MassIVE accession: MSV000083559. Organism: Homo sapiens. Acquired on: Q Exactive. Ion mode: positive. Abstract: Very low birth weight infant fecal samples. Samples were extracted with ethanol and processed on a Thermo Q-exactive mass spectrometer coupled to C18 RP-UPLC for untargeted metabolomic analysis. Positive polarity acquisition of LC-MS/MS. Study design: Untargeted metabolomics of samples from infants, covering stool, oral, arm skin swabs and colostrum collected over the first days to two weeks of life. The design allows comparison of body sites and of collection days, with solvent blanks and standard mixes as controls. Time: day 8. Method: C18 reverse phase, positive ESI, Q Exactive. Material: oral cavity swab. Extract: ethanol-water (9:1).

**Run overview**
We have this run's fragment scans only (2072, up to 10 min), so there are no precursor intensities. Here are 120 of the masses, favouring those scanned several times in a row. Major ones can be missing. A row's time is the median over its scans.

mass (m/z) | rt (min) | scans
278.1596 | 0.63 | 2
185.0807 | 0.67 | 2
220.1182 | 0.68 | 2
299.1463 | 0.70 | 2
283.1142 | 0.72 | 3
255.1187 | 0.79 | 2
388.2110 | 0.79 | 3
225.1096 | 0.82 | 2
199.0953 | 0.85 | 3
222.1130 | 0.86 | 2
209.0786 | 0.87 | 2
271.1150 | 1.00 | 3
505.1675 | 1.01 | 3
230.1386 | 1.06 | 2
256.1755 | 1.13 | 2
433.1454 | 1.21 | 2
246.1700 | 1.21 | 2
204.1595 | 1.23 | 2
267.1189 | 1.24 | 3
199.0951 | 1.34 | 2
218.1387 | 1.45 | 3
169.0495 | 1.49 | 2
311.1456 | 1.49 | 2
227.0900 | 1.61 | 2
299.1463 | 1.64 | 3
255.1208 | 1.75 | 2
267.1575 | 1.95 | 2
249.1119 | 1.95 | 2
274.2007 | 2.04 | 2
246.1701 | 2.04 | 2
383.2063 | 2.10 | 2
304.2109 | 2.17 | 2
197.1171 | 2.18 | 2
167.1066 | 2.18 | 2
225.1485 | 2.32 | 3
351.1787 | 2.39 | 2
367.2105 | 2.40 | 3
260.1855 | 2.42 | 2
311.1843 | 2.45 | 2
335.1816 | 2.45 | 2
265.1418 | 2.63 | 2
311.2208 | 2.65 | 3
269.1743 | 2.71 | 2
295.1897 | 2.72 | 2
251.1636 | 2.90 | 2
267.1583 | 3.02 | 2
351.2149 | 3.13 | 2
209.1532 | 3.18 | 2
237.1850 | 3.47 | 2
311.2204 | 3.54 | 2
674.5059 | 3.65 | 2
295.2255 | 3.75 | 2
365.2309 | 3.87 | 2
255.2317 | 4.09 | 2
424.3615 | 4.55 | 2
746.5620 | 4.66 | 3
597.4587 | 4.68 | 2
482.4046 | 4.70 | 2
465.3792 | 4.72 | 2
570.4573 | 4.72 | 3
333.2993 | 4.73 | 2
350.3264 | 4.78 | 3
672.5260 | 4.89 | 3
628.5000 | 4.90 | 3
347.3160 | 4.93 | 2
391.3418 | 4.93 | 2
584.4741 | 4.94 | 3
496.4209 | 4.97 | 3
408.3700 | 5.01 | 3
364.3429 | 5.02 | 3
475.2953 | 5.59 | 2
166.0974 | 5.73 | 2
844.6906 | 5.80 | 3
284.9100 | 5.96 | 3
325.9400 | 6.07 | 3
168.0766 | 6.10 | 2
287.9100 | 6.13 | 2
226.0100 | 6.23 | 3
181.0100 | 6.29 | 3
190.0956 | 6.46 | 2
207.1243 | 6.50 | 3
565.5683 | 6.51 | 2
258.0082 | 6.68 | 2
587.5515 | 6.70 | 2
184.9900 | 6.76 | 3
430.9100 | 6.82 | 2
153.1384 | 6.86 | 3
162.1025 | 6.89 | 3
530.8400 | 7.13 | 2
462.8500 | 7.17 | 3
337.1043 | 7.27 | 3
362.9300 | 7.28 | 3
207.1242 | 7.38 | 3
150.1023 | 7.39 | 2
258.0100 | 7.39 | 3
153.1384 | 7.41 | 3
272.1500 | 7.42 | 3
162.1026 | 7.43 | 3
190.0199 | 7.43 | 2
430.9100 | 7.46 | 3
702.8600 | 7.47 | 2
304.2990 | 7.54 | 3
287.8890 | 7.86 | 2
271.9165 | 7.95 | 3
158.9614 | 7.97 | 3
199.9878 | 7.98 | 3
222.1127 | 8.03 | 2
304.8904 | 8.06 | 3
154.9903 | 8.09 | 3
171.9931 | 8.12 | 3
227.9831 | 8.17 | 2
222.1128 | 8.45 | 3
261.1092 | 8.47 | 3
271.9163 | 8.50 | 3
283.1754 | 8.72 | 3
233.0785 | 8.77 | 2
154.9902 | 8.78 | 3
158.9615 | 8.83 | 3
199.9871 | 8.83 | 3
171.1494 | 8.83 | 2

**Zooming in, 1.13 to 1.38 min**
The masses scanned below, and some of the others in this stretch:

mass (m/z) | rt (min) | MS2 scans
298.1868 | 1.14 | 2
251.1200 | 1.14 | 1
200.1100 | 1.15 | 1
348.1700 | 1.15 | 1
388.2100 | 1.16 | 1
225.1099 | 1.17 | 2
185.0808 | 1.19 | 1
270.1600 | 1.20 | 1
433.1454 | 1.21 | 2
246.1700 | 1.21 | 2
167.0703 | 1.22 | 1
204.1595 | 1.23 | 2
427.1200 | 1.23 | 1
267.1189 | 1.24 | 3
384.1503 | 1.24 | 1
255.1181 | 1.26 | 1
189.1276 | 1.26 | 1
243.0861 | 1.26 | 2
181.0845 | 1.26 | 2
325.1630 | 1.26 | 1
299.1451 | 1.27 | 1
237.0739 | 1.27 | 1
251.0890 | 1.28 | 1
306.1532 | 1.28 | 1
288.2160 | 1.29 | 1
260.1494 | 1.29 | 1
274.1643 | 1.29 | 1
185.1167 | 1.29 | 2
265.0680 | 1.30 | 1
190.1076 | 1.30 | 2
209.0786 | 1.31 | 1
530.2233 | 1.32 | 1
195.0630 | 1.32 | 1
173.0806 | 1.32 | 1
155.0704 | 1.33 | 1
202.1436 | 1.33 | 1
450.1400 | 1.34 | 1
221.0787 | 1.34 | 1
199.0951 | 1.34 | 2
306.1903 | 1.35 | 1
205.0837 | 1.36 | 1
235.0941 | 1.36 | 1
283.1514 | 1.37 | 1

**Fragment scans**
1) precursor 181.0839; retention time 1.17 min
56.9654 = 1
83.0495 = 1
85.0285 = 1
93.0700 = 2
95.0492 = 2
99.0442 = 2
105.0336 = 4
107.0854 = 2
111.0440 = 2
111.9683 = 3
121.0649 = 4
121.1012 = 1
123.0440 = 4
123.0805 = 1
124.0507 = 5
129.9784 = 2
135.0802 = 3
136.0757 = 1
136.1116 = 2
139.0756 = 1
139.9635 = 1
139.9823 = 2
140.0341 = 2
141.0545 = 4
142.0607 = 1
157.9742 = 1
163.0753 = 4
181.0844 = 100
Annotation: Ion formula probably C8H14NaO3+. This scan alone may not settle the call.

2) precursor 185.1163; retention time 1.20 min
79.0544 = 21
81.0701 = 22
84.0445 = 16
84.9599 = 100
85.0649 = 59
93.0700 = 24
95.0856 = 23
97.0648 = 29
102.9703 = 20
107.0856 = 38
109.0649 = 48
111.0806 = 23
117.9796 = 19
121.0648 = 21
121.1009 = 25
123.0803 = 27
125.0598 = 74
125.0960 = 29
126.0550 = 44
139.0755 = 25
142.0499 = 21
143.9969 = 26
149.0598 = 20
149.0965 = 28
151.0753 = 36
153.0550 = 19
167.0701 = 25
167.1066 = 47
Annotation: C10H17O3+; most likely C10H16O3 as [M+H]+. No structure assigned. Confidence 0.82.
Peak assignments: 79.0544 C6H7+ loss of C4H10O3; 81.0701 C6H9+ loss of C4H8O3; 85.0649 C5H9O+ loss of C5H8O2; 93.0700 C7H9+ loss of C3H8O3; 95.0856 C7H11+ loss of C3H6O3; 97.0648 C6H9O+ loss of C4H8O2; 107.0856 C8H11+ loss of C2H6O3; 109.0649 C7H9O+ loss of C3H8O2; 111.0806 C7H11O+ loss of C3H6O2; 121.0648 C8H9O+; 121.1009 C9H13+ loss of CH2O2 + H2O; 123.0803 C8H11O+ loss of C2H6O2; 125.0598 C7H9O2+ loss of C3H8O; 125.0960 C8H13O+ loss of C2H4O2; 139.0755 C8H11O2+ loss of C2H6O; 149.0965 C10H13O+ loss of 2 H2O; 151.0753 C9H11O2+; 167.1066 C10H15O2+ loss of H2O

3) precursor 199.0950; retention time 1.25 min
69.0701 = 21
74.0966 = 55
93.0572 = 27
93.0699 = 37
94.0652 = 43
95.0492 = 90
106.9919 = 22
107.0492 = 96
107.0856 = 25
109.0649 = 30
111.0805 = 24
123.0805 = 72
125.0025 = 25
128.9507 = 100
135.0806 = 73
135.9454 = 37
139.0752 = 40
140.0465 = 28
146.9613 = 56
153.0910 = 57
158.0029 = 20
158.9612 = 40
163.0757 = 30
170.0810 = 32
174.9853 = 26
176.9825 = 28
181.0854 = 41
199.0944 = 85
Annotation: Neutral losses: H2O to 181.0854. Fragments with one fitting formula: 107.0856 C8H11+, 94.0652 C6H8N+, 93.0699 C7H9+, 69.0701 C5H9+. Formula: undetermined. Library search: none.

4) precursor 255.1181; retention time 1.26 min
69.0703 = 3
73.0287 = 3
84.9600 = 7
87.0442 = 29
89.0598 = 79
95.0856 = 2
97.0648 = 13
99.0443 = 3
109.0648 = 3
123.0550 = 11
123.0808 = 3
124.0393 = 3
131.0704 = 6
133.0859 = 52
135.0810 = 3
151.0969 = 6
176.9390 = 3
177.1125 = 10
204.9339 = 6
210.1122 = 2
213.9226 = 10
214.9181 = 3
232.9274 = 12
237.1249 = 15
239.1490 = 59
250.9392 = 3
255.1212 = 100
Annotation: Ion formula probably C11H20NaO5+. This scan alone may not settle the call. Confidence 0.71.
Peak assignments: 69.0703 C5H9+ loss of C6H11NaO5; 87.0442 C4H7O2+ loss of C7H13NaO3; 89.0598 C4H9O2+ loss of C7H11NaO3; 97.0648 C6H9O+ loss of C5H11NaO4; 131.0704 C6H11O3+ loss of C5H9NaO2; 133.0859 C6H13O3+ loss of C5H7NaO2; 151.0969 C6H15O4+ loss of C5H5NaO; 177.1125 C8H17O4+ loss of C3H3NaO; 255.1212 C11H20NaO5+ (precursor)

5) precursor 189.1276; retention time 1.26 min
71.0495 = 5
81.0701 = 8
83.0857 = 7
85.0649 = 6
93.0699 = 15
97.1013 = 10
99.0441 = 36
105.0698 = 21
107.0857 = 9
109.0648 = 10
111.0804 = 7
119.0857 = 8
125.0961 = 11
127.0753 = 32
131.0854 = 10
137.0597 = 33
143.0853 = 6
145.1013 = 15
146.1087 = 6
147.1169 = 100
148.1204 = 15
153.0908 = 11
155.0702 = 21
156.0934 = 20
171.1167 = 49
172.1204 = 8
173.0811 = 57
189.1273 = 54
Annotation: Ion formula probably C13H17O+. Confidence 0.78.
Peak assignments: 71.0495 C4H7O+ loss of C9H10; 81.0701 C6H9+ loss of C7H8O; 83.0857 C6H11+ loss of C7H6O; 85.0649 C5H9O+ loss of C8H8; 93.0699 C7H9+ loss of C6H8O; 97.1013 C7H13+ loss of C6H4O; 105.0698 C8H9+ loss of C5H8O; 107.0857 C8H11+ loss of C5H6O; 109.0648 C7H9O+ loss of C6H8; 111.0804 C7H11O+ loss of C6H6; 119.0857 C9H11+ loss of C4H6O; 125.0961 C8H13O+ loss of C5H4; 131.0854 C10H11+ loss of C3H6O; 143.0853 C11H11+ loss of C2H6O; 145.1013 C11H13+ loss of C2H4O; 147.1169 C11H15+ loss of C2H2O; 156.0934 C12H12+•; 171.1167 C13H15+ loss of H2O; 189.1273 C13H17O+ (precursor)

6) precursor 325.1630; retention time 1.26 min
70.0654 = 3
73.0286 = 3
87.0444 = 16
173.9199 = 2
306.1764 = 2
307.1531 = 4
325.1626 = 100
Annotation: Neutral losses: H2O to 307.1531. Fragments with one fitting formula: 87.0444 C4H7O2+, 73.0286 C3H5O2+, 70.0654 C4H8N+. Possible markers: 70.0654 (proline immonium). Formula: undetermined. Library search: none.

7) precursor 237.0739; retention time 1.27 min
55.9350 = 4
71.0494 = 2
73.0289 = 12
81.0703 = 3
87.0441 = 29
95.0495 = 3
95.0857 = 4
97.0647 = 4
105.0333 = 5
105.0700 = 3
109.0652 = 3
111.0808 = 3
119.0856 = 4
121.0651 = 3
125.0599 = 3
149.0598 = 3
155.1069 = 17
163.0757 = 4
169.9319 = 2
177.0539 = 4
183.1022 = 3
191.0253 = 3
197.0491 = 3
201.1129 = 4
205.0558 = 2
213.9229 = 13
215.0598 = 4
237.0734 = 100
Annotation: Ion formula probably C10H14NaO5+. This scan alone may not settle the call. Confidence 0.69.
Peak assignments: 71.0494 C4H7O+ loss of C6H7NaO4; 73.0289 C3H5O2+ loss of C7H9NaO3; 81.0703 C6H9+ loss of C4H5NaO5; 87.0441 C4H7O2+ loss of C6H7NaO3; 95.0495 C6H7O+ loss of C4H7NaO4; 95.0857 C7H11+ loss of C3H3NaO5; 97.0647 C6H9O+ loss of C4H5NaO4; 105.0333 C7H5O+; 105.0700 C8H9+ loss of C2H5NaO5; 109.0652 C7H9O+ loss of C3H5NaO4; 111.0808 C7H11O+ loss of C3H3NaO4; 119.0856 C9H11+ loss of CH3NaO5; 121.0651 C8H9O+ loss of C2H5NaO4; 125.0599 C7H9O2+ loss of C3H5NaO3; 149.0598 C9H9O2+; 163.0757 C10H11O2+; 177.0539 C10H9O3+; 237.0734 C10H14NaO5+ (precursor)

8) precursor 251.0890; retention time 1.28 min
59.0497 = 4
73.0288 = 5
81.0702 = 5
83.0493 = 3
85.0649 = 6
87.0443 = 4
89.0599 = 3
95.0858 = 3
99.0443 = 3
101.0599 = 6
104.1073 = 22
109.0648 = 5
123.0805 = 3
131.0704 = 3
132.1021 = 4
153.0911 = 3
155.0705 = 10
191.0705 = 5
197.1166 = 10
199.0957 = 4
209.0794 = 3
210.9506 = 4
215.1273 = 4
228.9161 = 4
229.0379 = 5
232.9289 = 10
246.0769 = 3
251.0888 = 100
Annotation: C11H16NaO5+; most likely C11H16O5 as [M+Na]+. No structure assigned. This scan alone may not settle the call. Confidence 0.72.
Peak assignments: 59.0497 C3H7O+ loss of C8H9NaO4; 73.0288 C3H5O2+ loss of C8H11NaO3; 81.0702 C6H9+ loss of C5H7NaO5; 83.0493 C5H7O+ loss of C6H9NaO4; 85.0649 C5H9O+ loss of C6H7NaO4; 87.0443 C4H7O2+ loss of C7H9NaO3; 89.0599 C4H9O2+ loss of C7H7NaO3; 95.0858 C7H11+ loss of C4H5NaO5; 99.0443 C5H7O2+ loss of C6H9NaO3; 101.0599 C5H9O2+ loss of C6H7NaO3; 109.0648 C7H9O+ loss of C4H7NaO4; 123.0805 C8H11O+ loss of C3H5NaO4; 131.0704 C6H11O3+ loss of C5H5NaO2; 153.0911 C9H13O2+ loss of C2H3NaO3; 155.0705 C8H11O3+ loss of C3H5NaO2; 191.0705 C11H11O3+; 209.0794 C9H14NaO4+ loss of C2H2O; 251.0888 C11H16NaO5+ (precursor)

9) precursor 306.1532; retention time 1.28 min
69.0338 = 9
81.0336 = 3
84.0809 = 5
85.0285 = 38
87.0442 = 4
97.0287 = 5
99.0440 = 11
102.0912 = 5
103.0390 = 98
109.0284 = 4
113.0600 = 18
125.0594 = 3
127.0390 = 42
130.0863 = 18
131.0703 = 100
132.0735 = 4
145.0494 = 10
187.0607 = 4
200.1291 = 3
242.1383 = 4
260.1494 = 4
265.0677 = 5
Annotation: Ion formula probably C13H24NO7+. Confidence 0.51.
Peak assignments: 69.0338 C4H5O+; 84.0809 C5H10N+; 85.0285 C4H5O2+; 87.0442 C4H7O2+; 97.0287 C5H5O2+; 99.0440 C5H7O2+; 102.0912 C5H12NO+; 103.0390 C4H7O3+; 109.0284 C6H5O2+; 113.0600 C6H9O2+ loss of C7H15NO5; 127.0390 C6H7O3+ loss of C7H17NO4; 130.0863 C6H12NO2+ loss of C7H12O5; 131.0703 C6H11O3+ loss of C7H13NO4; 145.0494 C6H9O4+ loss of C7H15NO3; 242.1383 C12H20NO4+ loss of CH2O2 + H2O; 260.1494 C12H22NO5+ loss of CH2O2

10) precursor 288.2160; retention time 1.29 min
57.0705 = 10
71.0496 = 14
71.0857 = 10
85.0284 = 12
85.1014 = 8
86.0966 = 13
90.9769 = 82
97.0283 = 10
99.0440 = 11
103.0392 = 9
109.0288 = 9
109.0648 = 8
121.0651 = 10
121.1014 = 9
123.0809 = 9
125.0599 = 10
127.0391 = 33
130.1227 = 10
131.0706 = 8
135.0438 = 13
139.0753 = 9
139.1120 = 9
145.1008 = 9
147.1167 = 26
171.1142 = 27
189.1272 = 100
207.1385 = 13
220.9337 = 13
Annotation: Ion formula probably C15H30NO4+. This scan alone may not settle the call. Confidence 0.67.
Peak assignments: 57.0705 C4H9+; 71.0496 C4H7O+; 71.0857 C5H11+; 85.0284 C4H5O2+; 85.1014 C6H13+; 86.0966 C5H12N+; 97.0283 C5H5O2+; 99.0440 C5H7O2+ loss of C10H23NO2; 103.0392 C4H7O3+ loss of C11H23NO; 109.0288 C6H5O2+; 109.0648 C7H9O+; 121.0651 C8H9O+; 121.1014 C9H13+; 123.0809 C8H11O+; 125.0599 C7H9O2+; 127.0391 C6H7O3+; 130.1227 C7H16NO+ loss of C8H14O3; 131.0706 C6H11O3+ loss of C9H19NO; 135.0438 C8H7O2+; 139.0753 C8H11O2+; 139.1120 C9H15O+ loss of C6H15NO3; 145.1008 C11H13+; 147.1167 C11H15+; 189.1272 C13H17O+; 207.1385 C13H19O2+

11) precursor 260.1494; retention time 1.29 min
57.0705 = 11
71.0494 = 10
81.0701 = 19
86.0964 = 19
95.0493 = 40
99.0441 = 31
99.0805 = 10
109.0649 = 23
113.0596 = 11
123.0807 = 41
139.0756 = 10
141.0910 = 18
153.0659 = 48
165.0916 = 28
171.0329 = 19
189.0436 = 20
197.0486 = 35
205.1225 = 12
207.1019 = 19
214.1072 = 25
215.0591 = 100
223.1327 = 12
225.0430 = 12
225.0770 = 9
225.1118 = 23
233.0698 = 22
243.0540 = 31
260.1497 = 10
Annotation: Ion formula probably C12H22NO5+. This scan alone may not settle the call. Confidence 0.81.
Peak assignments: 57.0705 C4H9+; 71.0494 C4H7O+ loss of C8H15NO4; 81.0701 C6H9+ loss of C6H13NO5; 86.0964 C5H12N+ loss of C7H10O5; 95.0493 C6H7O+ loss of C6H15NO4; 99.0441 C5H7O2+ loss of C7H15NO3; 99.0805 C6H11O+ loss of C6H11NO4; 109.0649 C7H9O+ loss of C5H13NO4; 113.0596 C6H9O2+ loss of C6H13NO3; 123.0807 C8H11O+ loss of C4H11NO4; 139.0756 C8H11O2+ loss of C4H11NO3; 141.0910 C8H13O2+ loss of C4H9NO3; 165.0916 C10H13O2+; 207.1019 C12H15O3+ loss of 2 H2O + NH3; 214.1072 C10H16NO4+ loss of C2H6O; 225.1118 C12H17O4+ loss of H2O + NH3; 260.1497 C12H22NO5+ (precursor)

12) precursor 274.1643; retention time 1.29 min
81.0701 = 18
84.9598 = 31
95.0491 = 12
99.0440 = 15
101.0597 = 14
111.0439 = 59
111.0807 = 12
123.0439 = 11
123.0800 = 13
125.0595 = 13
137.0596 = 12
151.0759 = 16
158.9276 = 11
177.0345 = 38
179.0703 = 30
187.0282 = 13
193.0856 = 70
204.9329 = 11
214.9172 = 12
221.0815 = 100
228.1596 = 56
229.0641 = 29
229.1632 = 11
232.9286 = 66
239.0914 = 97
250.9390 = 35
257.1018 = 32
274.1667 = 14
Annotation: Ion formula probably C13H24NO5+. Much of the strong signal is not assigned to this ion.

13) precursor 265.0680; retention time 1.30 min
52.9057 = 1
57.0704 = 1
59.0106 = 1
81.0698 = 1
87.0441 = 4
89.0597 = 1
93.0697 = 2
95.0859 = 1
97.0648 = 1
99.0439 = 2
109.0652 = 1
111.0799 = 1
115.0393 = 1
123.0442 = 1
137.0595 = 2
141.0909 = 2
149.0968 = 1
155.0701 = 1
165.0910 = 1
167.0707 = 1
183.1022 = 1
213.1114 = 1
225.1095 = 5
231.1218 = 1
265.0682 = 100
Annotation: Ion formula probably C11H14NaO6+. This scan alone may not settle the call. Confidence 0.74.
Peak assignments: 57.0704 C4H9+; 81.0698 C6H9+ loss of C5H5NaO6; 87.0441 C4H7O2+ loss of C7H7NaO4; 89.0597 C4H9O2+ loss of C7H5NaO4; 93.0697 C7H9+ loss of C4H5NaO6; 95.0859 C7H11+ loss of C4H3NaO6; 97.0648 C6H9O+ loss of C5H5NaO5; 99.0439 C5H7O2+ loss of C6H7NaO4; 109.0652 C7H9O+ loss of C4H5NaO5; 111.0799 C7H11O+ loss of C4H3NaO5; 115.0393 C5H7O3+ loss of C6H7NaO3; 123.0442 C7H7O2+ loss of C4H7NaO4; 137.0595 C8H9O2+ loss of C3H5NaO4; 141.0909 C8H13O2+ loss of C3HNaO4; 155.0701 C8H11O3+ loss of C3H3NaO3; 167.0707 C9H11O3+ loss of C2H3NaO3; 265.0682 C11H14NaO6+ (precursor)

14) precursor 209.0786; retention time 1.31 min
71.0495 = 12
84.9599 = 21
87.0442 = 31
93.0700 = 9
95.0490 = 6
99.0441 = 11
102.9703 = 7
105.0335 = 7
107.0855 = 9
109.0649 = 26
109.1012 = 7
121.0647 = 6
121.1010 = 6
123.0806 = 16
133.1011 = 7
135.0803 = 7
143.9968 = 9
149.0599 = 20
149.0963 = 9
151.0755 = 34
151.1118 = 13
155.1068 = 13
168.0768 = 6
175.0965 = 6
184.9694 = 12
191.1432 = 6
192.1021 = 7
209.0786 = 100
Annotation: C9H14NaO4+; most likely C9H14O4 as [M+Na]+. No structure assigned. Another ion of the same compound would help confirm this. Confidence 0.73.
Peak assignments: 71.0495 C4H7O+ loss of C5H7NaO3; 87.0442 C4H7O2+ loss of C5H7NaO2; 93.0700 C7H9+ loss of C2H5NaO4; 95.0490 C6H7O+ loss of C3H7NaO3; 99.0441 C5H7O2+ loss of C4H7NaO2; 105.0335 C7H5O+; 107.0855 C8H11+ loss of CH3NaO4; 109.0649 C7H9O+ loss of C2H5NaO3; 121.0647 C8H9O+; 123.0806 C8H11O+ loss of CH3NaO3; 135.0803 C9H11O+; 149.0599 C9H9O2+; 151.0755 C9H11O2+; 209.0786 C9H14NaO4+ (precursor)

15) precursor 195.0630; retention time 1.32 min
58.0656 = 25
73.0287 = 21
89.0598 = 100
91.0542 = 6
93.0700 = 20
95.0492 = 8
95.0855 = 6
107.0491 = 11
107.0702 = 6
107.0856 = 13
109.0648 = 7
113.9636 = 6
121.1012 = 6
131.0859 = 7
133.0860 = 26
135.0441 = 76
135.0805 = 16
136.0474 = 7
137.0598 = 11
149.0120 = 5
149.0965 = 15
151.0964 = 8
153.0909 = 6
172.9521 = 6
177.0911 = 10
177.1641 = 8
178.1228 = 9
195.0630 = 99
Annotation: Ion formula probably C8H12NaO4+. This scan alone may not settle the call. Confidence 0.77.
Peak assignments: 73.0287 C3H5O2+ loss of C5H7NaO2; 89.0598 C4H9O2+ loss of C4H3NaO2; 91.0542 C7H7+; 93.0700 C7H9+ loss of CH3NaO4; 95.0492 C6H7O+ loss of C2H5NaO3; 107.0491 C7H7O+; 107.0702 C4H11O3+ loss of C4HNaO; 109.0648 C7H9O+ loss of CH3NaO3; 135.0441 C8H7O2+; 137.0598 C8H9O2+; 195.0630 C8H12NaO4+ (precursor)

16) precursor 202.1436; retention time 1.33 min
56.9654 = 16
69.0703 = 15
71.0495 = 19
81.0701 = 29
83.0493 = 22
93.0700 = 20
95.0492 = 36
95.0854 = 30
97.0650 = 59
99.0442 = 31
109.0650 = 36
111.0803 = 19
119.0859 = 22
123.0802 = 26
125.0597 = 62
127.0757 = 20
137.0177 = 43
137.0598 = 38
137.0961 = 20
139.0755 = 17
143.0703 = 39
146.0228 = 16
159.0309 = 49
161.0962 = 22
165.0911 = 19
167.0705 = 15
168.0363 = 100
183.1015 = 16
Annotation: Appears at about the same time as scan 2, and the two masses fit one molecule, C10H16O3, as [M+H]+ there and [M+NH4]+ here. That would make the ion C10H20NO3+.
Peak assignments: 69.0703 C5H9+ loss of C5H11NO3; 71.0495 C4H7O+ loss of C6H13NO2; 81.0701 C6H9+ loss of C4H11NO3; 83.0493 C5H7O+ loss of C5H13NO2; 93.0700 C7H9+; 95.0492 C6H7O+; 95.0854 C7H11+ loss of C3H9NO3; 97.0650 C6H9O+ loss of C4H11NO2; 99.0442 C5H7O2+ loss of C5H13NO; 109.0650 C7H9O+; 111.0803 C7H11O+ loss of C3H9NO2; 119.0859 C9H11+; 123.0802 C8H11O+; 125.0597 C7H9O2+; 127.0757 C7H11O2+ loss of C3H9NO; 137.0961 C9H13O+; 139.0755 C8H11O2+; 143.0703 C7H11O3+ loss of C3H9N

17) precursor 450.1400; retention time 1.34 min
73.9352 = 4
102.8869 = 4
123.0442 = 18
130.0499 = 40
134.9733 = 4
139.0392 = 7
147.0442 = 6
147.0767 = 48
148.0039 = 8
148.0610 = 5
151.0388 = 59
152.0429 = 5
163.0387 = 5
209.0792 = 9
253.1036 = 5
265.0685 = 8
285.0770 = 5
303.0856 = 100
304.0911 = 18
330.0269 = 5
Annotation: Ion formula probably C21H24NO10+. Confidence 0.52.
Chance of each structure for C21H23NO10 [M+H]+: O=C(O)CCC(NCc1c(O)cc(O)c2c1OC(c1ccc(O)c(O)c1)C(O)C2)C(=O)O (in silico), p=0.14; other, p=0.86
Peak assignments: 123.0442 C7H7O2+; 130.0499 C5H8NO3+; 139.0392 C7H7O3+; 147.0442 C9H7O2+; 148.0610 C5H10NO4+; 151.0388 C8H7O3+; 163.0387 C9H7O3+; 285.0770 C16H13O5+ loss of C5H11NO5; 303.0856 C16H15O6+ loss of C5H9NO4

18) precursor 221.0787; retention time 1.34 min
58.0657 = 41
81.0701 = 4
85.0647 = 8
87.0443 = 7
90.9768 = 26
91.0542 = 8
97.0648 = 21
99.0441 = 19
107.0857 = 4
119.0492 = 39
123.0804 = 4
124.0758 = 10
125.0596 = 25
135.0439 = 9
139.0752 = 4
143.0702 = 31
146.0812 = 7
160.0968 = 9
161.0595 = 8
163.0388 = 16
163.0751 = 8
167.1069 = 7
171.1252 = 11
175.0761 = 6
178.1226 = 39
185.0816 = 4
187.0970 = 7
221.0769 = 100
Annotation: C10H14NaO4+; most likely C10H14O4 as [M+Na]+. No structure assigned. Confidence 0.74.
Chance of each structure for C10H14O4 [M+Na]+: Guaifenesin, COc1ccccc1OCC(O)CO, p=0.17; other, p=0.83
Peak assignments: 81.0701 C6H9+ loss of C4H5NaO4; 85.0647 C5H9O+ loss of C5H5NaO3; 87.0443 C4H7O2+ loss of C6H7NaO2; 91.0542 C7H7+ loss of C3H7NaO4; 97.0648 C6H9O+ loss of C4H5NaO3; 99.0441 C5H7O2+ loss of C5H7NaO2; 107.0857 C8H11+ loss of C2H3NaO4; 119.0492 C8H7O+; 123.0804 C8H11O+ loss of C2H3NaO3; 125.0596 C7H9O2+ loss of C3H5NaO2; 135.0439 C8H7O2+; 139.0752 C8H11O2+ loss of C2H3NaO2; 143.0702 C7H11O3+ loss of C3H3NaO; 161.0595 C10H9O2+; 163.0751 C10H11O2+; 185.0816 C9H13O4+ loss of CHNa; 221.0769 C10H14NaO4+ (precursor)

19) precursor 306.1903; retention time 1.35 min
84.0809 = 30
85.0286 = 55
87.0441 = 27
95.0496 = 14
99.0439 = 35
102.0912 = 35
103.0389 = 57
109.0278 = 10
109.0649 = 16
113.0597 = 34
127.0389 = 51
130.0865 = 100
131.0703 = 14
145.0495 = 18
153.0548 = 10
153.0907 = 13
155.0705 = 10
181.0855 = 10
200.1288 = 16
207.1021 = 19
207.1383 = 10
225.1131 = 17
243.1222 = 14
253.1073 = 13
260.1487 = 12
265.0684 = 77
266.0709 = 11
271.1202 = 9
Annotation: Ion formula probably C14H28NO6+. Confidence 0.64.
Peak assignments: 84.0809 C5H10N+; 85.0286 C4H5O2+; 87.0441 C4H7O2+; 95.0496 C6H7O+; 99.0439 C5H7O2+; 102.0912 C5H12NO+; 103.0389 C4H7O3+; 109.0278 C6H5O2+; 109.0649 C7H9O+; 113.0597 C6H9O2+ loss of C8H19NO4; 127.0389 C6H7O3+; 130.0865 C6H12NO2+ loss of C8H16O4; 131.0703 C6H11O3+ loss of C8H17NO3; 145.0495 C6H9O4+ loss of C8H19NO2; 153.0548 C8H9O3+; 153.0907 C9H13O2+; 155.0705 C8H11O3+; 200.1288 C10H18NO3+ loss of C4H10O3; 207.1021 C12H15O3+; 207.1383 C13H19O2+; 225.1131 C12H17O4+; 243.1222 C12H19O5+; 260.1487 C12H22NO5+ loss of C2H6O

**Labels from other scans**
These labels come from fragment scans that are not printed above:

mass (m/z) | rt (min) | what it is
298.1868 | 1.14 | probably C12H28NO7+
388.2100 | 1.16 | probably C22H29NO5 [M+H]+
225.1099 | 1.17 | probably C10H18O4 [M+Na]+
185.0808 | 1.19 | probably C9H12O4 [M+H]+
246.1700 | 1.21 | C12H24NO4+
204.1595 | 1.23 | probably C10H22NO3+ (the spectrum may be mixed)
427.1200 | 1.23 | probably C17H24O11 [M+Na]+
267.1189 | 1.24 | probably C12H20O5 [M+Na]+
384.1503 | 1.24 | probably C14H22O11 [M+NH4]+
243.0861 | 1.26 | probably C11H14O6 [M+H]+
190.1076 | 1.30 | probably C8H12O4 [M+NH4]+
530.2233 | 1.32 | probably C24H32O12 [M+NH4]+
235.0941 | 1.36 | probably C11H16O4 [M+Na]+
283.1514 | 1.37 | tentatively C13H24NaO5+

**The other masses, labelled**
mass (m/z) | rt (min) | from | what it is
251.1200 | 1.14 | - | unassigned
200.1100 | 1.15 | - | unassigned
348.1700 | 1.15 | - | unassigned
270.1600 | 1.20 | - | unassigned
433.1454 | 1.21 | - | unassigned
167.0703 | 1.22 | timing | probably [M+H-H2O]+ of the molecule that gives 185.0808 (C9H12O4)
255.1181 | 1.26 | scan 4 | tentatively C11H20NaO5+
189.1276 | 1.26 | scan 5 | tentatively C13H17O+
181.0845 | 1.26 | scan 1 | tentatively C8H14NaO3+
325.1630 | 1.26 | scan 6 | unassigned
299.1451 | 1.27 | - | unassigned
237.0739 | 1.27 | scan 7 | tentatively C10H14NaO5+
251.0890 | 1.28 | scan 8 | probably C11H16O5 [M+Na]+
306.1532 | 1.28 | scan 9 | tentatively C13H24NO7+
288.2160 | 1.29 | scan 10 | tentatively C15H30NO4+
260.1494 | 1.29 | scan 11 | tentatively C12H22NO5+
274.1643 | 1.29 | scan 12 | tentatively C13H24NO5+ (the spectrum may be mixed)
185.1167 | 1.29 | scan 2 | probably C10H16O3 [M+H]+
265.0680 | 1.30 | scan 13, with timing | probably [M+Na]+ of the molecule that gives 243.0861 (C11H14O6)
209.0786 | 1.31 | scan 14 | probably C9H14O4 [M+Na]+
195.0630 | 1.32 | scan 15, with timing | probably [M+Na]+ of the molecule that gives 190.1076 (C8H12O4)
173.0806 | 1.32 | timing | probably [M+H]+ of the molecule that gives 190.1076 (C8H12O4)
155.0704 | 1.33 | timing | probably [M+H-H2O]+ of the molecule that gives 190.1076 (C8H12O4)
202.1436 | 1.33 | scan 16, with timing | probably [M+NH4]+ of the molecule that gives 185.1167 (C10H16O3)
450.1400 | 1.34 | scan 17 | tentatively C21H24NO10+
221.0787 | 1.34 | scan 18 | probably C10H14O4 [M+Na]+
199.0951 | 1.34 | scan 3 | unassigned
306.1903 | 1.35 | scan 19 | tentatively C14H28NO6+
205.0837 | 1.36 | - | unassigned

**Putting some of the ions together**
- At 1.19 min, 2 masses probably come from one molecule, C9H12O4: 185.0808 [M+H]+ and 167.0703 [M+H-H2O]+.
- At 1.26 min, 2 masses probably come from one molecule, C11H14O6: 243.0861 [M+H]+ and 265.0680 [M+Na]+.
- At 1.29 min, 2 masses probably come from one molecule, C10H16O3: 185.1167 [M+H]+ and 202.1436 [M+NH4]+.
- At 1.30 min, 4 masses probably come from one molecule, C8H12O4: 190.1076 [M+NH4]+, 173.0806 [M+H]+, 195.0630 [M+Na]+ and 155.0704 [M+H-H2O]+.